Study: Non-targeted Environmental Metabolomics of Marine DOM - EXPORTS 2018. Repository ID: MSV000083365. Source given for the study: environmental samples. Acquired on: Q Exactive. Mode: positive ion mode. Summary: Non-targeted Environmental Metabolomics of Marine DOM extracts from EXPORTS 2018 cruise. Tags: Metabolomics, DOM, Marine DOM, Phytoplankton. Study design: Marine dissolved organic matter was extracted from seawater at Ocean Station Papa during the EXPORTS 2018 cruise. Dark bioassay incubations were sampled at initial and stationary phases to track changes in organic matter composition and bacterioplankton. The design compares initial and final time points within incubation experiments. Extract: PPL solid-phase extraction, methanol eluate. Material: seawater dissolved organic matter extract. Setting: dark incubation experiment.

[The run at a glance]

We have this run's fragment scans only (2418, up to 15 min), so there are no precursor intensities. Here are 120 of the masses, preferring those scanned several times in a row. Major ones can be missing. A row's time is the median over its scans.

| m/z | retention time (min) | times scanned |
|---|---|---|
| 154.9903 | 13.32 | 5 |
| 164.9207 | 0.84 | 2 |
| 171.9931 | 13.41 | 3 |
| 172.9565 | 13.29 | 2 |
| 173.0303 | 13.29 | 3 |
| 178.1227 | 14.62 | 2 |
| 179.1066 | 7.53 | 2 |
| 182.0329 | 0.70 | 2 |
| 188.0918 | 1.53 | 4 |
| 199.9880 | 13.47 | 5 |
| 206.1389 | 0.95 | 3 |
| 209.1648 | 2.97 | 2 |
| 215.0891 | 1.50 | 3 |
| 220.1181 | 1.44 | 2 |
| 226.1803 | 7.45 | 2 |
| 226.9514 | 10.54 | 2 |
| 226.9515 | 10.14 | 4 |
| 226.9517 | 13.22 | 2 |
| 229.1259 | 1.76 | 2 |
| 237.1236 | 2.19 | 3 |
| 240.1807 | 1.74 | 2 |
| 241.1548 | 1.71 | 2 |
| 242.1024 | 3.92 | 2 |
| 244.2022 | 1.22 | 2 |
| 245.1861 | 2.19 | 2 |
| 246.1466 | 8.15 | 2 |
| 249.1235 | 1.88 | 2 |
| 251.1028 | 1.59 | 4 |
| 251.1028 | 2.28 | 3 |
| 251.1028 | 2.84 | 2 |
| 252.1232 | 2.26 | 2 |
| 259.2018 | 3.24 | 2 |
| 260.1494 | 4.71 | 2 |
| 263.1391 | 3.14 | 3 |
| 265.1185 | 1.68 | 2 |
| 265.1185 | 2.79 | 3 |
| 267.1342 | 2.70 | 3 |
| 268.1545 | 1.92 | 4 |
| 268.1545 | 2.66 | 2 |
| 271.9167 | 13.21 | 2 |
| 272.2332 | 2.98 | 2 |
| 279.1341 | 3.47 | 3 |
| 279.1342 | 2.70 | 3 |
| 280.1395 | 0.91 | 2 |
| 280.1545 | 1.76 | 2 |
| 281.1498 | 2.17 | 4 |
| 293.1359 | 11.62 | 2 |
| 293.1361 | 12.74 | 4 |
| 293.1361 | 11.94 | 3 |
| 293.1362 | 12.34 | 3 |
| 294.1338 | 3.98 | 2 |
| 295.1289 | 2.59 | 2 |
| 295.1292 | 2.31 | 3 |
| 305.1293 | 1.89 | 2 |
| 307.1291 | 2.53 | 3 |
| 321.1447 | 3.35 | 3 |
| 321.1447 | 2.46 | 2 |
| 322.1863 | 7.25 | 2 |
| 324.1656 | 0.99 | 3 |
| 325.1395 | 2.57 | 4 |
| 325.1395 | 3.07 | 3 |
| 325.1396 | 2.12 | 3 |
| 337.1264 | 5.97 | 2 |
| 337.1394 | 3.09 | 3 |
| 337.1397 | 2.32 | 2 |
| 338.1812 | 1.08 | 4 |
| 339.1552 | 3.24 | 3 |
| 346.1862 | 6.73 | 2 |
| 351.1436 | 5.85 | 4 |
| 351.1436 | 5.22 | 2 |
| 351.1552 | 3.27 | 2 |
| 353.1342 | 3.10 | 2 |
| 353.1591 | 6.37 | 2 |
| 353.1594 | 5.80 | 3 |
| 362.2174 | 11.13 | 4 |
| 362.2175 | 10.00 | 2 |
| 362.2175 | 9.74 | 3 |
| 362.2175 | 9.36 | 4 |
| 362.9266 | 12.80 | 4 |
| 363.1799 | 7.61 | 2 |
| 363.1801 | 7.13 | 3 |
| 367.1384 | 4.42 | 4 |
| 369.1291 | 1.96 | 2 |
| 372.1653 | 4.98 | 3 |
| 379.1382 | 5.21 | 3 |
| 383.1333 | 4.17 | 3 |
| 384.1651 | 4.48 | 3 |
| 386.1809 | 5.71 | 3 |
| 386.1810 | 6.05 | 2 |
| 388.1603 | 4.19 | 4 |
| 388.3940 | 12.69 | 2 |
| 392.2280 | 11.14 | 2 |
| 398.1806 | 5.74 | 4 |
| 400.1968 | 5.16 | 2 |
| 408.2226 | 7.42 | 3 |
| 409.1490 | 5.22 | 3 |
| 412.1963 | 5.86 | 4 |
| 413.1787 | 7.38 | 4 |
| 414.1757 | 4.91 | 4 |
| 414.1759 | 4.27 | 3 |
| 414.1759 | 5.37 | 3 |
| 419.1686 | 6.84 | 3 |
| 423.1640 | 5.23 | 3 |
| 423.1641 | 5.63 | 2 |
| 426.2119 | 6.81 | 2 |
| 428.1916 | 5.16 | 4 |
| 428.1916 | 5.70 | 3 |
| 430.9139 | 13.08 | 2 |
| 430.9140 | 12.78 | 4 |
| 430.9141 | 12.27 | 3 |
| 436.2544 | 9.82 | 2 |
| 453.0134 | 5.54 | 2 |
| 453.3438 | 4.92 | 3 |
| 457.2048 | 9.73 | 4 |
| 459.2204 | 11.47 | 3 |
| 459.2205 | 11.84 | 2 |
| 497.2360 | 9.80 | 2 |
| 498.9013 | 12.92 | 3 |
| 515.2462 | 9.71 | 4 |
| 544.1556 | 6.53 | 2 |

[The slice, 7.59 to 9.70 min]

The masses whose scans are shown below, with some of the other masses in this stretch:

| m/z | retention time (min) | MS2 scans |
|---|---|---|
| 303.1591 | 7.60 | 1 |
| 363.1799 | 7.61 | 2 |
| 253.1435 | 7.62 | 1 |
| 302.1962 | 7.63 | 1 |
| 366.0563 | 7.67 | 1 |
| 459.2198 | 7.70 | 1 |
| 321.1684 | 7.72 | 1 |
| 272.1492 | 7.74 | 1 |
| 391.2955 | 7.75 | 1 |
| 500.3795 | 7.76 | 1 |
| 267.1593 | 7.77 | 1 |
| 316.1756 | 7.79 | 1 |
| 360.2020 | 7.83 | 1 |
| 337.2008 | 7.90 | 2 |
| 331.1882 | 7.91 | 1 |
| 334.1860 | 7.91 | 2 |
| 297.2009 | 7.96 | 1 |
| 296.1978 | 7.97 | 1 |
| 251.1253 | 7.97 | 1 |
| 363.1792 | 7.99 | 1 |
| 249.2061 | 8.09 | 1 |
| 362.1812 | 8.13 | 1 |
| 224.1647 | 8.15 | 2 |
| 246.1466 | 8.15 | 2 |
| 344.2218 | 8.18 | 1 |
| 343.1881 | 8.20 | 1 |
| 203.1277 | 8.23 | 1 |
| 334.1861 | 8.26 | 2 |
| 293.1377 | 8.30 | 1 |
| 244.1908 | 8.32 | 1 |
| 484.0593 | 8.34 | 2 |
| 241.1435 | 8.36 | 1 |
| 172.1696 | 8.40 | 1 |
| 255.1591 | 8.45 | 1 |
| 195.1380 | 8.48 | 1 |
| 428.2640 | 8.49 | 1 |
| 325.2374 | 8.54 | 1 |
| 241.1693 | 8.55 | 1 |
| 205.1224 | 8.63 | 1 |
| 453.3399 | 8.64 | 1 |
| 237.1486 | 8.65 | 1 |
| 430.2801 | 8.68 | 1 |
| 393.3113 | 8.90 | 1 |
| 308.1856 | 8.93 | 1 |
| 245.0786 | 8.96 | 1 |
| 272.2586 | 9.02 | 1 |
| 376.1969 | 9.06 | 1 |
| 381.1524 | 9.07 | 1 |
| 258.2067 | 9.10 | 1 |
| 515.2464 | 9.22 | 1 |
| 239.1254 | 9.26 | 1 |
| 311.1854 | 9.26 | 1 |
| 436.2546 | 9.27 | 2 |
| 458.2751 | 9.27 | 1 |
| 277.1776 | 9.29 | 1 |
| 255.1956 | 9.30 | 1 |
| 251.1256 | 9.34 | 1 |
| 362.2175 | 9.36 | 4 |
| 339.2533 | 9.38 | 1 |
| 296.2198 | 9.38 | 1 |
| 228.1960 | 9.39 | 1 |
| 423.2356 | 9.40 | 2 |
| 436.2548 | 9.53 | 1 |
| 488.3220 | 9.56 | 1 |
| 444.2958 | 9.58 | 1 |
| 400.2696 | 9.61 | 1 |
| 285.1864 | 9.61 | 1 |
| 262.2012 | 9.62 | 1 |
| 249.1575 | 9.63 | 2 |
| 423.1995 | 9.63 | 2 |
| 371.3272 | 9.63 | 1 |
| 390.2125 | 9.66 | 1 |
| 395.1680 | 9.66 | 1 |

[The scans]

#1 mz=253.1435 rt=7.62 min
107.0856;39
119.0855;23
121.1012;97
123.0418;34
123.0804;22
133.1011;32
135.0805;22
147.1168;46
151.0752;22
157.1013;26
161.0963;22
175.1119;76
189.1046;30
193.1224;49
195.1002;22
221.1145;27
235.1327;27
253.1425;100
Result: C14H21O4+; most likely C14H20O4 as [M+H]+. No structure assigned.
Peak assignments:
  253.1425: precursor
  235.1327: C14H19O3+ (loss of H2O)
  193.1224: C12H17O2+ (loss of C2H4O2)
  175.1119: C12H15O+ (loss of C2H6O3)
  161.0963: C11H13O+ (loss of C3H8O3)
  157.1013: C12H13+
  151.0752: C9H11O2+
  147.1168: C11H15+
  135.0805: C9H11O+
  133.1011: C10H13+
  121.1012: C9H13+
  119.0855: C9H11+
  107.0856: C8H11+

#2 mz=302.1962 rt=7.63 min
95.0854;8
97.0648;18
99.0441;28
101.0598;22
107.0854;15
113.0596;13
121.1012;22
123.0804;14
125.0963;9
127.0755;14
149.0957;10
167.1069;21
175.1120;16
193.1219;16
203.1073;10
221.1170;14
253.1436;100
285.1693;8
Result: Composition C15H28NO5+; not identified further.
Peak assignments:
  285.1693: C15H25O5+ (loss of NH3)
  253.1436: C14H21O4+
  221.1170: C13H17O3+
  203.1073: C13H15O2+
  193.1219: C12H17O2+
  175.1120: C12H15O+
  167.1069: C10H15O2+
  149.0957: C10H13O+
  127.0755: C7H11O2+
  125.0963: C8H13O+
  121.1012: C9H13+
  113.0596: C6H9O2+
  107.0854: C8H11+
  101.0598: C5H9O2+
  99.0441: C5H7O2+
  97.0648: C6H9O+
  95.0854: C7H11+

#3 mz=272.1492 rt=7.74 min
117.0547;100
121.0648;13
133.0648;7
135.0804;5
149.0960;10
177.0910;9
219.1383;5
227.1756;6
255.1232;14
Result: C13H22NO5+; most likely C13H18O5 as [M+NH4]+. No structure assigned.
Peak assignments:
  255.1232: C13H19O5+ (loss of NH3)
  177.0910: C11H13O2+
  149.0960: C10H13O+
  135.0804: C9H11O+
  133.0648: C9H9O+
  121.0648: C8H9O+
  117.0547: C5H9O3+

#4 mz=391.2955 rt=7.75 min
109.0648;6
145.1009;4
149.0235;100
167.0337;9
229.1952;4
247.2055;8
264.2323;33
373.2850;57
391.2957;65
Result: Composition C23H39N2O3+; not identified further.
Peak assignments:
  391.2957: precursor
  373.2850: C23H37N2O2+ (loss of H2O)
  264.2323: C17H30NO+
  247.2055: C17H27O+
  229.1952: C17H25+
  149.0235: C8H5O3+
  145.1009: C11H13+
  109.0648: C7H9O+

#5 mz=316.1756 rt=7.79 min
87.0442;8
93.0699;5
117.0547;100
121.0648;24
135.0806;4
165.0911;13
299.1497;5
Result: Composition C15H26NO6+; not identified further.
Peak assignments:
  299.1497: C15H23O6+ (loss of NH3)
  165.0911: C10H13O2+
  135.0806: C9H11O+
  121.0648: C8H9O+
  117.0547: C5H9O3+
  93.0699: C7H9+
  87.0442: C4H7O2+

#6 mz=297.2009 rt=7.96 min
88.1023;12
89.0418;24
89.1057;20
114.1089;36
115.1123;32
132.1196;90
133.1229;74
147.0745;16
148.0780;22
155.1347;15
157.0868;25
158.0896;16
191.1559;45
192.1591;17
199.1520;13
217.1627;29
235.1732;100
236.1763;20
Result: By mass alone: 115.1123 C7H15O+. No confident formula. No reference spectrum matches.

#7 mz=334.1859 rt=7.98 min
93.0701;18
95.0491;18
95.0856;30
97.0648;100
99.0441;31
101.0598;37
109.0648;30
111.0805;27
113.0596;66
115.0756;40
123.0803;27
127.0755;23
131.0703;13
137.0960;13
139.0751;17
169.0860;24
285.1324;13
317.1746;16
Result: C15H28NO7+; most likely C15H24O7 as [M+NH4]+. No structure assigned.
Peak assignments:
  285.1324: C14H21O6+
  169.0860: C9H13O3+
  139.0751: C8H11O2+
  137.0960: C9H13O+
  131.0703: C6H11O3+
  127.0755: C7H11O2+
  115.0756: C6H11O2+
  113.0596: C6H9O2+
  111.0805: C7H11O+
  109.0648: C7H9O+
  101.0598: C5H9O2+
  99.0441: C5H7O2+
  97.0648: C6H9O+
  95.0856: C7H11+
  95.0491: C6H7O+
  93.0701: C7H9+

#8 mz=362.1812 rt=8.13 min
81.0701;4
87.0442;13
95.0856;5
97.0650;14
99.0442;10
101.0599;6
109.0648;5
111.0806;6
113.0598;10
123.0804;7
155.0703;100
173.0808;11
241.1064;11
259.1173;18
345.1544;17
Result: C16H28NO8+; most likely C16H24O8 as [M+NH4]+. No structure assigned.
Peak assignments:
  345.1544: C16H25O8+ (loss of NH3)
  259.1173: C12H19O6+
  241.1064: C12H17O5+
  173.0808: C8H13O4+
  155.0703: C8H11O3+
  113.0598: C6H9O2+
  111.0806: C7H11O+
  109.0648: C7H9O+
  101.0599: C5H9O2+
  99.0442: C5H7O2+
  97.0650: C6H9O+
  95.0856: C7H11+
  87.0442: C4H7O2+
  81.0701: C6H9+
Candidates for C16H24O8 [M+NH4]+, with the chance of each:
  CC1CC(=O)OC(C)CC(=O)OC(C)CC(=O)OC(C)CC(=O)O1, p=0.46
  something else, p=0.54

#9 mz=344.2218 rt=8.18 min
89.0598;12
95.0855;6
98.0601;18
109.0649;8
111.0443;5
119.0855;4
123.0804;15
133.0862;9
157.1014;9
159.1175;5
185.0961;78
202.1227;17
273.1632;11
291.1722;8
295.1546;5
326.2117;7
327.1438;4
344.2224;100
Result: Composition C21H30NO3+; not identified further.
Peak assignments:
  344.2224: precursor
  326.2117: C21H28NO2+ (loss of H2O)
  273.1632: C21H21+
  202.1227: C13H16NO+
  185.0961: C13H13O+
  159.1175: C12H15+
  157.1014: C12H13+
  119.0855: C9H11+
  111.0443: C6H7O2+
  109.0649: C7H9O+
  98.0601: C5H8NO+
  95.0855: C7H11+

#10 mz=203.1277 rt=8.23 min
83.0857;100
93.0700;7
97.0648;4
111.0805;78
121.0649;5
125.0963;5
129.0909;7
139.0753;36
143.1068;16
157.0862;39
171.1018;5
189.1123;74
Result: C10H19O4+; most likely C10H18O4 as [M+H]+. No structure assigned.
Peak assignments:
  189.1123: C9H17O4+ (loss of CH2)
  171.1018: C9H15O3+ (loss of CH4O)
  157.0862: C8H13O3+ (loss of C2H6O)
  143.1068: C8H15O2+ (loss of C2H4O2)
  139.0753: C8H11O2+
  129.0909: C7H13O2+ (loss of C3H6O2)
  125.0963: C8H13O+ (loss of C2H6O3)
  121.0649: C8H9O+
  111.0805: C7H11O+ (loss of C3H8O3)
  97.0648: C6H9O+
  93.0700: C7H9+
  83.0857: C6H11+
Candidates for C10H18O4 [M+H]+, with the chance of each:
  8-ethoxy-8-oxooctanoic acid, CCOC(=O)CCCCCCC(=O)O, p=0.18
  Dimethyl suberate, COC(=O)CCCCCCC(=O)OC, p=0.13
  Sebacic acid, O=C(O)CCCCCCCCC(=O)O, p=0.09
  COC(=O)CCCCCCCC(=O)O, p=0.08
  something else, p=0.52

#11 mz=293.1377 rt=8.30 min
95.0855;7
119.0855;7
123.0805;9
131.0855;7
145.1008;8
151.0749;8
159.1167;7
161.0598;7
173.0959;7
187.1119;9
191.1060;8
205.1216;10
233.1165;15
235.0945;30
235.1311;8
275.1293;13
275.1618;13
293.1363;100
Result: Precursor loses C2H4O2 to 233.1165, C6H10O5 to 131.0855. By mass alone: 159.1167 C12H15+, 145.1008 C11H13+, 131.0855 C10H11+, 119.0855 C9H11+, 95.0855 C7H11+. No confident formula. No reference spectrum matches.

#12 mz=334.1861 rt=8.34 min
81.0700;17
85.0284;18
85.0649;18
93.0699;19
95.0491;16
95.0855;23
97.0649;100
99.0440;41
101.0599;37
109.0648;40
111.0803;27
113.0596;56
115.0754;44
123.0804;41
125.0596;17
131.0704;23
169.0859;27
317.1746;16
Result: C15H28NO7+; most likely C15H24O7 as [M+NH4]+. No structure assigned.
Peak assignments:
  169.0859: C9H13O3+
  131.0704: C6H11O3+
  125.0596: C7H9O2+
  115.0754: C6H11O2+
  113.0596: C6H9O2+
  111.0803: C7H11O+
  109.0648: C7H9O+
  101.0599: C5H9O2+
  99.0440: C5H7O2+
  97.0649: C6H9O+
  95.0855: C7H11+
  95.0491: C6H7O+
  93.0699: C7H9+
  85.0649: C5H9O+
  85.0284: C4H5O2+
  81.0700: C6H9+

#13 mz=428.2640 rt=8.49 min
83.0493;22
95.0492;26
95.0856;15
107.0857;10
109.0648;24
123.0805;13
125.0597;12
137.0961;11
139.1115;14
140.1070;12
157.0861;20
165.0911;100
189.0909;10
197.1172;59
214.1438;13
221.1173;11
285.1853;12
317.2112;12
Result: C22H38NO7+; most likely C22H37NO7 as [M+H]+. No structure assigned.
Peak assignments:
  317.2112: C20H29O3+
  285.1853: C19H25O2+
  221.1173: C13H17O3+
  214.1438: C11H20NO3+
  197.1172: C11H17O3+
  189.0909: C12H13O2+
  165.0911: C10H13O2+
  157.0861: C8H13O3+
  140.1070: C8H14NO+
  139.1115: C9H15O+
  137.0961: C9H13O+
  125.0597: C7H9O2+
  109.0648: C7H9O+
  107.0857: C8H11+
  95.0856: C7H11+
  95.0492: C6H7O+
  83.0493: C5H7O+

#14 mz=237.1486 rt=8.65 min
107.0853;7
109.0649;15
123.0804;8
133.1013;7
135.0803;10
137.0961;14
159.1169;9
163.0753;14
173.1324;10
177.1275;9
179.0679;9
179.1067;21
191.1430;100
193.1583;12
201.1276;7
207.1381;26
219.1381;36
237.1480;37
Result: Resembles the [M+H]+ spectrum of Terrecyclic Acid (C=C1C(=O)CC2C3CCC(C(=O)O)C12CC3(C)C, m/z 249.1485); the precursor differs by -C. 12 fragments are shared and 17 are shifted. Likely C14H20O3, observed as [M+H]+. The link is tentative.
Peak assignments:
  237.1480: precursor
  219.1381: C14H19O2+ (loss of H2O)
  207.1381: C13H19O2+ (loss of CH2O)
  201.1276: C14H17O+ (loss of 2 H2O)
  191.1430: C13H19O+ (loss of CH2O2)
  177.1275: C12H17O+ (loss of C2H4O2)
  173.1324: C13H17+ (loss of CH2O2 + H2O)
  163.0753: C10H11O2+ (loss of C4H10O)
  159.1169: C12H15+ (loss of C2H6O3)
  135.0803: C9H11O+
  133.1013: C10H13+
  109.0649: C7H9O+
  107.0853: C8H11+

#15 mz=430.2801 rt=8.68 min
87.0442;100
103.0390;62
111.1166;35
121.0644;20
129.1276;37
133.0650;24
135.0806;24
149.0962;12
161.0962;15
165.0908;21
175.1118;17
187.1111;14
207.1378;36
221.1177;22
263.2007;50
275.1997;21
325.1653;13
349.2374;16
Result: C22H40NO7+; most likely C22H36O7 as [M+NH4]+. No structure assigned.
Peak assignments:
  349.2374: C21H33O4+
  263.2007: C17H27O2+
  221.1177: C13H17O3+
  207.1378: C13H19O2+
  187.1111: C13H15O+
  175.1118: C12H15O+
  165.0908: C10H13O2+
  161.0962: C11H13O+
  149.0962: C10H13O+
  135.0806: C9H11O+
  133.0650: C9H9O+
  129.1276: C8H17O+
  121.0644: C8H9O+
  111.1166: C8H15+
  103.0390: C4H7O3+
  87.0442: C4H7O2+

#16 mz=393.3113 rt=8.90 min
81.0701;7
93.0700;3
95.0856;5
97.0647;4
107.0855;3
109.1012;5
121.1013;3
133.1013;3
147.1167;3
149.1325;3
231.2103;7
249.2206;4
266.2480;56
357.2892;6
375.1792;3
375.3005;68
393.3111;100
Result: Composition C23H41N2O3+; not identified further.
Peak assignments:
  393.3111: precursor
  375.3005: C23H39N2O2+ (loss of H2O)
  357.2892: C23H37N2O+ (loss of 2 H2O)
  266.2480: C17H32NO+
  249.2206: C17H29O+
  231.2103: C17H27+
  149.1325: C11H17+
  147.1167: C11H15+
  133.1013: C10H13+
  121.1013: C9H13+
  109.1012: C8H13+
  107.0855: C8H11+
  97.0647: C6H9O+
  95.0856: C7H11+
  93.0700: C7H9+
  81.0701: C6H9+

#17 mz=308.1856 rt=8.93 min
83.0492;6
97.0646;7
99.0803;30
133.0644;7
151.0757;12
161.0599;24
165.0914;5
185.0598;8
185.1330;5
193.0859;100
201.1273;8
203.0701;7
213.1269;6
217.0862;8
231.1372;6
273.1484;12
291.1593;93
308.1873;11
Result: C17H26NO4+; most likely C17H22O4 as [M+NH4]+. No structure assigned.
Peak assignments:
  308.1873: precursor
  291.1593: C17H23O4+ (loss of NH3)
  273.1484: C17H21O3+ (loss of H2O + NH3)
  231.1372: C15H19O2+ (loss of C2H7NO2)
  213.1269: C15H17O+
  201.1273: C14H17O+
  193.0859: C11H13O3+
  185.1330: C14H17+
  165.0914: C10H13O2+
  161.0599: C10H9O2+
  151.0757: C9H11O2+
  133.0644: C9H9O+
  99.0803: C6H11O+
  97.0646: C6H9O+
  83.0492: C5H7O+

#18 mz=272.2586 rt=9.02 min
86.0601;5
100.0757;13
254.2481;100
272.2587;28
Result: C16H34NO2+; most likely C16H33NO2 as [M+H]+. No structure assigned.
Peak assignments:
  272.2587: precursor
  254.2481: C16H32NO+ (loss of H2O)
  100.0757: C5H10NO+
  86.0601: C4H8NO+
Candidates for C16H33NO2 [M+H]+, with the chance of each:
  CCCCCCCCCCCCN1CCOC(O)C1 (in silico), p=0.11
  something else, p=0.89

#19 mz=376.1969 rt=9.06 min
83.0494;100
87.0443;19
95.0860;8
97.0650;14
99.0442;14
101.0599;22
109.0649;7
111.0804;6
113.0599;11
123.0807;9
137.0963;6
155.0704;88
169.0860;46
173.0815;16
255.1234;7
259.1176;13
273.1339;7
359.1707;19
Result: C17H30NO8+; most likely C17H26O8 as [M+NH4]+. No structure assigned.
Peak assignments:
  359.1707: C17H27O8+ (loss of NH3)
  273.1339: C13H21O6+
  259.1176: C12H19O6+
  255.1234: C13H19O5+
  173.0815: C8H13O4+
  169.0860: C9H13O3+
  155.0704: C8H11O3+
  137.0963: C9H13O+
  113.0599: C6H9O2+
  111.0804: C7H11O+
  109.0649: C7H9O+
  101.0599: C5H9O2+
  99.0442: C5H7O2+
  97.0650: C6H9O+
  95.0860: C7H11+
  87.0443: C4H7O2+
  83.0494: C5H7O+
Candidates for C17H26O8 [M+NH4]+, with the chance of each:
  CC1CCC(=O)OC(C)CC(=O)OC(C)CC(=O)OC(C)CC(=O)O1 (in silico), p=0.13
  something else, p=0.87

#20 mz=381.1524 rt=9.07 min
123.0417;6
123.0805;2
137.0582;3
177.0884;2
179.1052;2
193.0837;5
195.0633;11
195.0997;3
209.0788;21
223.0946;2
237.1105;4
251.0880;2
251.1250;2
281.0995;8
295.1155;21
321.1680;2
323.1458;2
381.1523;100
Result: Ion formula probably C17H26NaO8+.
Peak assignments:
  381.1523: precursor
  323.1458: C15H24NaO6+ (loss of C2H2O2)
  295.1155: C13H20NaO6+ (loss of C4H6O2)
  281.0995: C12H18NaO6+
  251.1250: C12H20NaO4+
  237.1105: C11H18NaO4+
  223.0946: C10H16NaO4+
  209.0788: C9H14NaO4+
  195.0997: C9H16NaO3+
  195.0633: C8H12NaO4+
  193.0837: C9H14NaO3+
  179.1052: C9H16NaO2+
  177.0884: C9H14NaO2+
  137.0582: C6H10NaO2+
  123.0417: C5H8NaO2+
Candidates for C17H26O8 [M+Na]+, with the chance of each:
  CC(C)CC1OC(=O)C(C)OC(=O)COC(=O)C(CC(C)C)OC1=O (in silico), p=0.05
  CC(C)CC1OC(=O)C(C)OC(=O)C(C(C)C)OC(=O)C(C)OC1=O (in silico), p=0.04
  CC(C)CC1OC(=O)C(C(C)C)OC(=O)C(C)OC(=O)C(C)OC1=O (in silico), p=0.04
  something else, p=0.87

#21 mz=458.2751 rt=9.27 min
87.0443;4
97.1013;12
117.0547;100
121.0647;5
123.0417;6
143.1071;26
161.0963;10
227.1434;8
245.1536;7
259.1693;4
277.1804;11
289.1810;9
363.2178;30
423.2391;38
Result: C23H40NO8+; most likely C23H36O8 as [M+NH4]+. No structure assigned.
Peak assignments:
  423.2391: C23H35O7+ (loss of H2O + NH3)
  363.2178: C21H31O5+
  277.1804: C17H25O3+
  245.1536: C16H21O2+
  227.1434: C16H19O+
  161.0963: C11H13O+
  143.1071: C8H15O2+
  121.0647: C8H9O+
  117.0547: C5H9O3+
  97.1013: C7H13+
  87.0443: C4H7O2+

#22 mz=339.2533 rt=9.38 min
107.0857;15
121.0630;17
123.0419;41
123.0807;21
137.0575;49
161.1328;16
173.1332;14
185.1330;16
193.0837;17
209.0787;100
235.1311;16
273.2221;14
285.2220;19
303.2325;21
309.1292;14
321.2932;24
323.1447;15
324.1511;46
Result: C20H35O4+; most likely C20H34O4 as [M+H]+. No structure assigned.

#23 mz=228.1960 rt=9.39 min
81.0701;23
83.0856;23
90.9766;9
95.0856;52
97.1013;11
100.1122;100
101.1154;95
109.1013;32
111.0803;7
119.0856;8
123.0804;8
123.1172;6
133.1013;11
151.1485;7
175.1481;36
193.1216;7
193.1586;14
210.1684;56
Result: [M+H]+ of C13H25NO2; a weak lead is 13-aminotridec-8-enoic acid, NCCCCC=CCCCCCCC(=O)O or something close to it.
Peak assignments:
  193.1586: C13H21O+ (loss of H2O + NH3)
  175.1481: C13H19+ (loss of 2 H2O + NH3)
  151.1485: C11H19+ (loss of C2H7NO2)
  133.1013: C10H13+
  123.1172: C9H15+
  119.0856: C9H11+
  111.0803: C7H11O+
  109.1013: C8H13+
  100.1122: C6H14N+
  97.1013: C7H13+
  95.0856: C7H11+
  83.0856: C6H11+
  81.0701: C6H9+

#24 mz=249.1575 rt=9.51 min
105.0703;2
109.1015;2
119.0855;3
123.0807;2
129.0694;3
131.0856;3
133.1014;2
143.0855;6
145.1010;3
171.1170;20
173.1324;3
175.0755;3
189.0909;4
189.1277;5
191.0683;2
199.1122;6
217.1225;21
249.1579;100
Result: Ion formula probably C12H22N2NaO2+. This ion alone may not settle the call.

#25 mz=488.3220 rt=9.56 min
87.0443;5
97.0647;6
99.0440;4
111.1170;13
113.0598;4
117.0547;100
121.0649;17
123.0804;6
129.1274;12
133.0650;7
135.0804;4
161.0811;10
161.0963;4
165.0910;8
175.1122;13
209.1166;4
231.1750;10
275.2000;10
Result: C25H46NO8+; most likely C25H42O8 as [M+NH4]+. No structure assigned.
Peak assignments:
  231.1750: C16H23O+
  209.1166: C12H17O3+
  175.1122: C12H15O+
  165.0910: C10H13O2+
  161.0963: C11H13O+
  161.0811: C7H13O4+
  135.0804: C9H11O+
  133.0650: C9H9O+
  129.1274: C8H17O+
  121.0649: C8H9O+
  117.0547: C5H9O3+
  113.0598: C6H9O2+
  111.1170: C8H15+
  99.0440: C5H7O2+
  97.0647: C6H9O+
  87.0443: C4H7O2+

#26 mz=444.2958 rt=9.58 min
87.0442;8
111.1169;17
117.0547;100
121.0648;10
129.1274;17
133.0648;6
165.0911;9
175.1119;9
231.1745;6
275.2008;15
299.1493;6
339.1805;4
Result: C23H42NO7+; most likely C23H38O7 as [M+NH4]+. No structure assigned.
Peak assignments:
  299.1493: C15H23O6+
  231.1745: C16H23O+
  175.1119: C12H15O+
  165.0911: C10H13O2+
  133.0648: C9H9O+
  129.1274: C8H17O+
  121.0648: C8H9O+
  117.0547: C5H9O3+
  111.1169: C8H15+
  87.0442: C4H7O2+

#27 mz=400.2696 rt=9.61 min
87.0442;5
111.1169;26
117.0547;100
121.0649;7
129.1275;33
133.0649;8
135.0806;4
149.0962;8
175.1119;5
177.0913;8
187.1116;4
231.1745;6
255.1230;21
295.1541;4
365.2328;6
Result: C21H38NO6+; most likely C21H34O6 as [M+NH4]+. No structure assigned.
Peak assignments:
  365.2328: C21H33O5+ (loss of H2O + NH3)
  255.1230: C13H19O5+
  187.1116: C13H15O+
  177.0913: C11H13O2+
  175.1119: C12H15O+
  149.0962: C10H13O+
  135.0806: C9H11O+
  133.0649: C9H9O+
  129.1275: C8H17O+
  121.0649: C8H9O+
  117.0547: C5H9O3+
  111.1169: C8H15+
  87.0442: C4H7O2+

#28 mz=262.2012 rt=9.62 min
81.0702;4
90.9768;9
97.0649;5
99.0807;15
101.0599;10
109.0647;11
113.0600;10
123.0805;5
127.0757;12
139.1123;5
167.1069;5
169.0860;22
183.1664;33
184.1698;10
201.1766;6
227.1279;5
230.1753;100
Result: Ion formula probably C13H28NO4+.
Peak assignments:
  230.1753: C12H24NO3+ (loss of CH4O)
  167.1069: C10H15O2+
  139.1123: C9H15O+
  127.0757: C7H11O2+
  113.0600: C6H9O2+
  109.0647: C7H9O+
  101.0599: C5H9O2+
  99.0807: C6H11O+
  97.0649: C6H9O+
  81.0702: C6H9+

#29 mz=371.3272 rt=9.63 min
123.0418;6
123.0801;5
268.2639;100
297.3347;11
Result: Composition C21H43N2O3+; not identified further.
Peak assignments:
  268.2639: C17H34NO+

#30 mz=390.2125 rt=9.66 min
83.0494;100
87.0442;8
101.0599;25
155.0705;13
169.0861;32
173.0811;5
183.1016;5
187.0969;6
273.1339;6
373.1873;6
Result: C18H32NO8+; most likely C18H28O8 as [M+NH4]+. No structure assigned.
Peak assignments:
  273.1339: C13H21O6+
  187.0969: C9H15O4+
  183.1016: C10H15O3+
  173.0811: C8H13O4+
  169.0861: C9H13O3+
  155.0705: C8H11O3+
  101.0599: C5H9O2+
  87.0442: C4H7O2+
  83.0494: C5H7O+

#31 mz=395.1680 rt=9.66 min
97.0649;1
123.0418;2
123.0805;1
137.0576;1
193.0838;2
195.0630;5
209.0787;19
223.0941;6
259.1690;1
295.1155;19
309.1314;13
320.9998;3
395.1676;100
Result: Composition C18H28NaO8+; not identified further.
Peak assignments:
  395.1676: precursor
  309.1314: C14H22NaO6+ (loss of C4H6O2)
  295.1155: C13H20NaO6+
  259.1690: C17H23O2+
  223.0941: C10H16NaO4+
  209.0787: C9H14NaO4+
  195.0630: C8H12NaO4+
  193.0838: C9H14NaO3+
  137.0576: C6H10NaO2+
  123.0418: C5H8NaO2+
  97.0649: C6H9O+

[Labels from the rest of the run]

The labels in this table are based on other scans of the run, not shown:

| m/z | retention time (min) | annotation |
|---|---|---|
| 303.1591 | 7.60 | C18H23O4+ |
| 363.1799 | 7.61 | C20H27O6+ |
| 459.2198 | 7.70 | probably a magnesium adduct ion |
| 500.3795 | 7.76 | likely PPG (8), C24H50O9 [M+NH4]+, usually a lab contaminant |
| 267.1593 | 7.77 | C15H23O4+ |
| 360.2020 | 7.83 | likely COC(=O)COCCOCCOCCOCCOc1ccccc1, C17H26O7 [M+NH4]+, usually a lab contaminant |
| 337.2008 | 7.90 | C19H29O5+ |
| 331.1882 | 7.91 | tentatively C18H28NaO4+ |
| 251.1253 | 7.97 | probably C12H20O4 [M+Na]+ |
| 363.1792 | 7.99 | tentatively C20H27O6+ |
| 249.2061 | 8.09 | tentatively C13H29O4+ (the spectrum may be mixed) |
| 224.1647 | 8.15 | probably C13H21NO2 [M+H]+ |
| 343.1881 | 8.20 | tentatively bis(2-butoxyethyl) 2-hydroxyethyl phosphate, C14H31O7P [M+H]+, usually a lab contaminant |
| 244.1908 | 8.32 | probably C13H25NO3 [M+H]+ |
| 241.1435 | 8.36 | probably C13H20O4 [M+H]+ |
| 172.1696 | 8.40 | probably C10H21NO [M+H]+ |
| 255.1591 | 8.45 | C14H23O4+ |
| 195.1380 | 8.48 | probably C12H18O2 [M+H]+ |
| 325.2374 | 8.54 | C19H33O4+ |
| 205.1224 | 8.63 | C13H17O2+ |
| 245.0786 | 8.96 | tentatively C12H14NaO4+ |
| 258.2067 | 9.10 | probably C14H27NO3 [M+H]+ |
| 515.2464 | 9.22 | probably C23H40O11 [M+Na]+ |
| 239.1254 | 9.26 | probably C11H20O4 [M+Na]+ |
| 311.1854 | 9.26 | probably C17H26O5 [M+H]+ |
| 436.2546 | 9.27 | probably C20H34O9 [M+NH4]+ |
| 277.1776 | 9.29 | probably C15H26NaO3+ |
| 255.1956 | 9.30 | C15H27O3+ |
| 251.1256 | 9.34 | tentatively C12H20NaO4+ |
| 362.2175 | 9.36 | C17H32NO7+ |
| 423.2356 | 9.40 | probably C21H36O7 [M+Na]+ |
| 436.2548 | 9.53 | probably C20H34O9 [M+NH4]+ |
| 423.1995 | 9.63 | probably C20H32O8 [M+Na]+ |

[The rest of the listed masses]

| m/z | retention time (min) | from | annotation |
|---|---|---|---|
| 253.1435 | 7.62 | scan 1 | probably C14H20O4 [M+H]+ |
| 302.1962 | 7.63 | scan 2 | C15H28NO5+ |
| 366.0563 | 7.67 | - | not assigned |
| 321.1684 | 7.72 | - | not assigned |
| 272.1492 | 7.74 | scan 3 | probably C13H18O5 [M+NH4]+, in a PEG-type series, so probably a contaminant |
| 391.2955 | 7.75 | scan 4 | C23H39N2O3+ |
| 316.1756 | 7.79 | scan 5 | C15H26NO6+, in a PEG-type series, so probably a contaminant |
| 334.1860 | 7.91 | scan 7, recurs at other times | probably C15H24O7 [M+NH4]+ (perhaps background, or a peak's tail) |
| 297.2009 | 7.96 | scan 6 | not assigned |
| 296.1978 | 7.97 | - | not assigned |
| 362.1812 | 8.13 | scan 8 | probably C16H24O8 [M+NH4]+ |
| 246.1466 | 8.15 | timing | probably [M+Na]+ of the molecule that gives 224.1647 (C13H21NO2) |
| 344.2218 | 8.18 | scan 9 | C21H30NO3+ |
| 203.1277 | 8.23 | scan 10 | probably C10H18O4 [M+H]+ |
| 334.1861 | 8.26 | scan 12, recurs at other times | probably C15H24O7 [M+NH4]+ (perhaps background, or a peak's tail) |
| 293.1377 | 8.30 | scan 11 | not assigned |
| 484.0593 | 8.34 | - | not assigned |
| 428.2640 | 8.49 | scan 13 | probably C22H37NO7 [M+H]+ |
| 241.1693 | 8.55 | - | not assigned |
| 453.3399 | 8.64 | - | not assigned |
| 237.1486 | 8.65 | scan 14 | probably C14H20O3 [M+H]+ |
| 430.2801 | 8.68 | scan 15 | probably C22H36O7 [M+NH4]+ |
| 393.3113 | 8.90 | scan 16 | C23H41N2O3+ |
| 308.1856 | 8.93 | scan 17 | probably C17H22O4 [M+NH4]+ |
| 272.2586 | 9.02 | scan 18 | probably C16H33NO2 [M+H]+ |
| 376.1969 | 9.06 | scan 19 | probably C17H26O8 [M+NH4]+ |
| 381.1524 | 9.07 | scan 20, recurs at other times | tentatively C17H26NaO8+ (perhaps background, or a peak's tail) |
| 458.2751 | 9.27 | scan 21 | probably C23H36O8 [M+NH4]+ |
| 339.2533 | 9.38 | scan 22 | probably C20H34O4 [M+H]+ |
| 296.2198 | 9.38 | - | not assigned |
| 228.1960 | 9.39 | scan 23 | tentatively 13-aminotridec-8-enoic acid or an isomer, C13H25NO2 [M+H]+ |
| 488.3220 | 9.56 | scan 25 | probably C25H42O8 [M+NH4]+ |
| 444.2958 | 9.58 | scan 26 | probably C23H38O7 [M+NH4]+ |
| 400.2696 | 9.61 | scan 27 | probably C21H34O6 [M+NH4]+ |
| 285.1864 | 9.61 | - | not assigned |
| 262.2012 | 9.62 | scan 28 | tentatively C13H28NO4+ |
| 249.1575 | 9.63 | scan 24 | tentatively C12H22N2NaO2+ |
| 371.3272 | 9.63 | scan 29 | C21H43N2O3+ |
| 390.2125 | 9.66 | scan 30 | probably C18H28O8 [M+NH4]+ |
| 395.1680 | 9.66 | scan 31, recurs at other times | C18H28NaO8+ (perhaps background, or a peak's tail) |

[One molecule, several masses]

- At 8.15 min, 2 masses probably come from one molecule, C13H21NO2: 224.1647 [M+H]+ and 246.1466 [M+Na]+.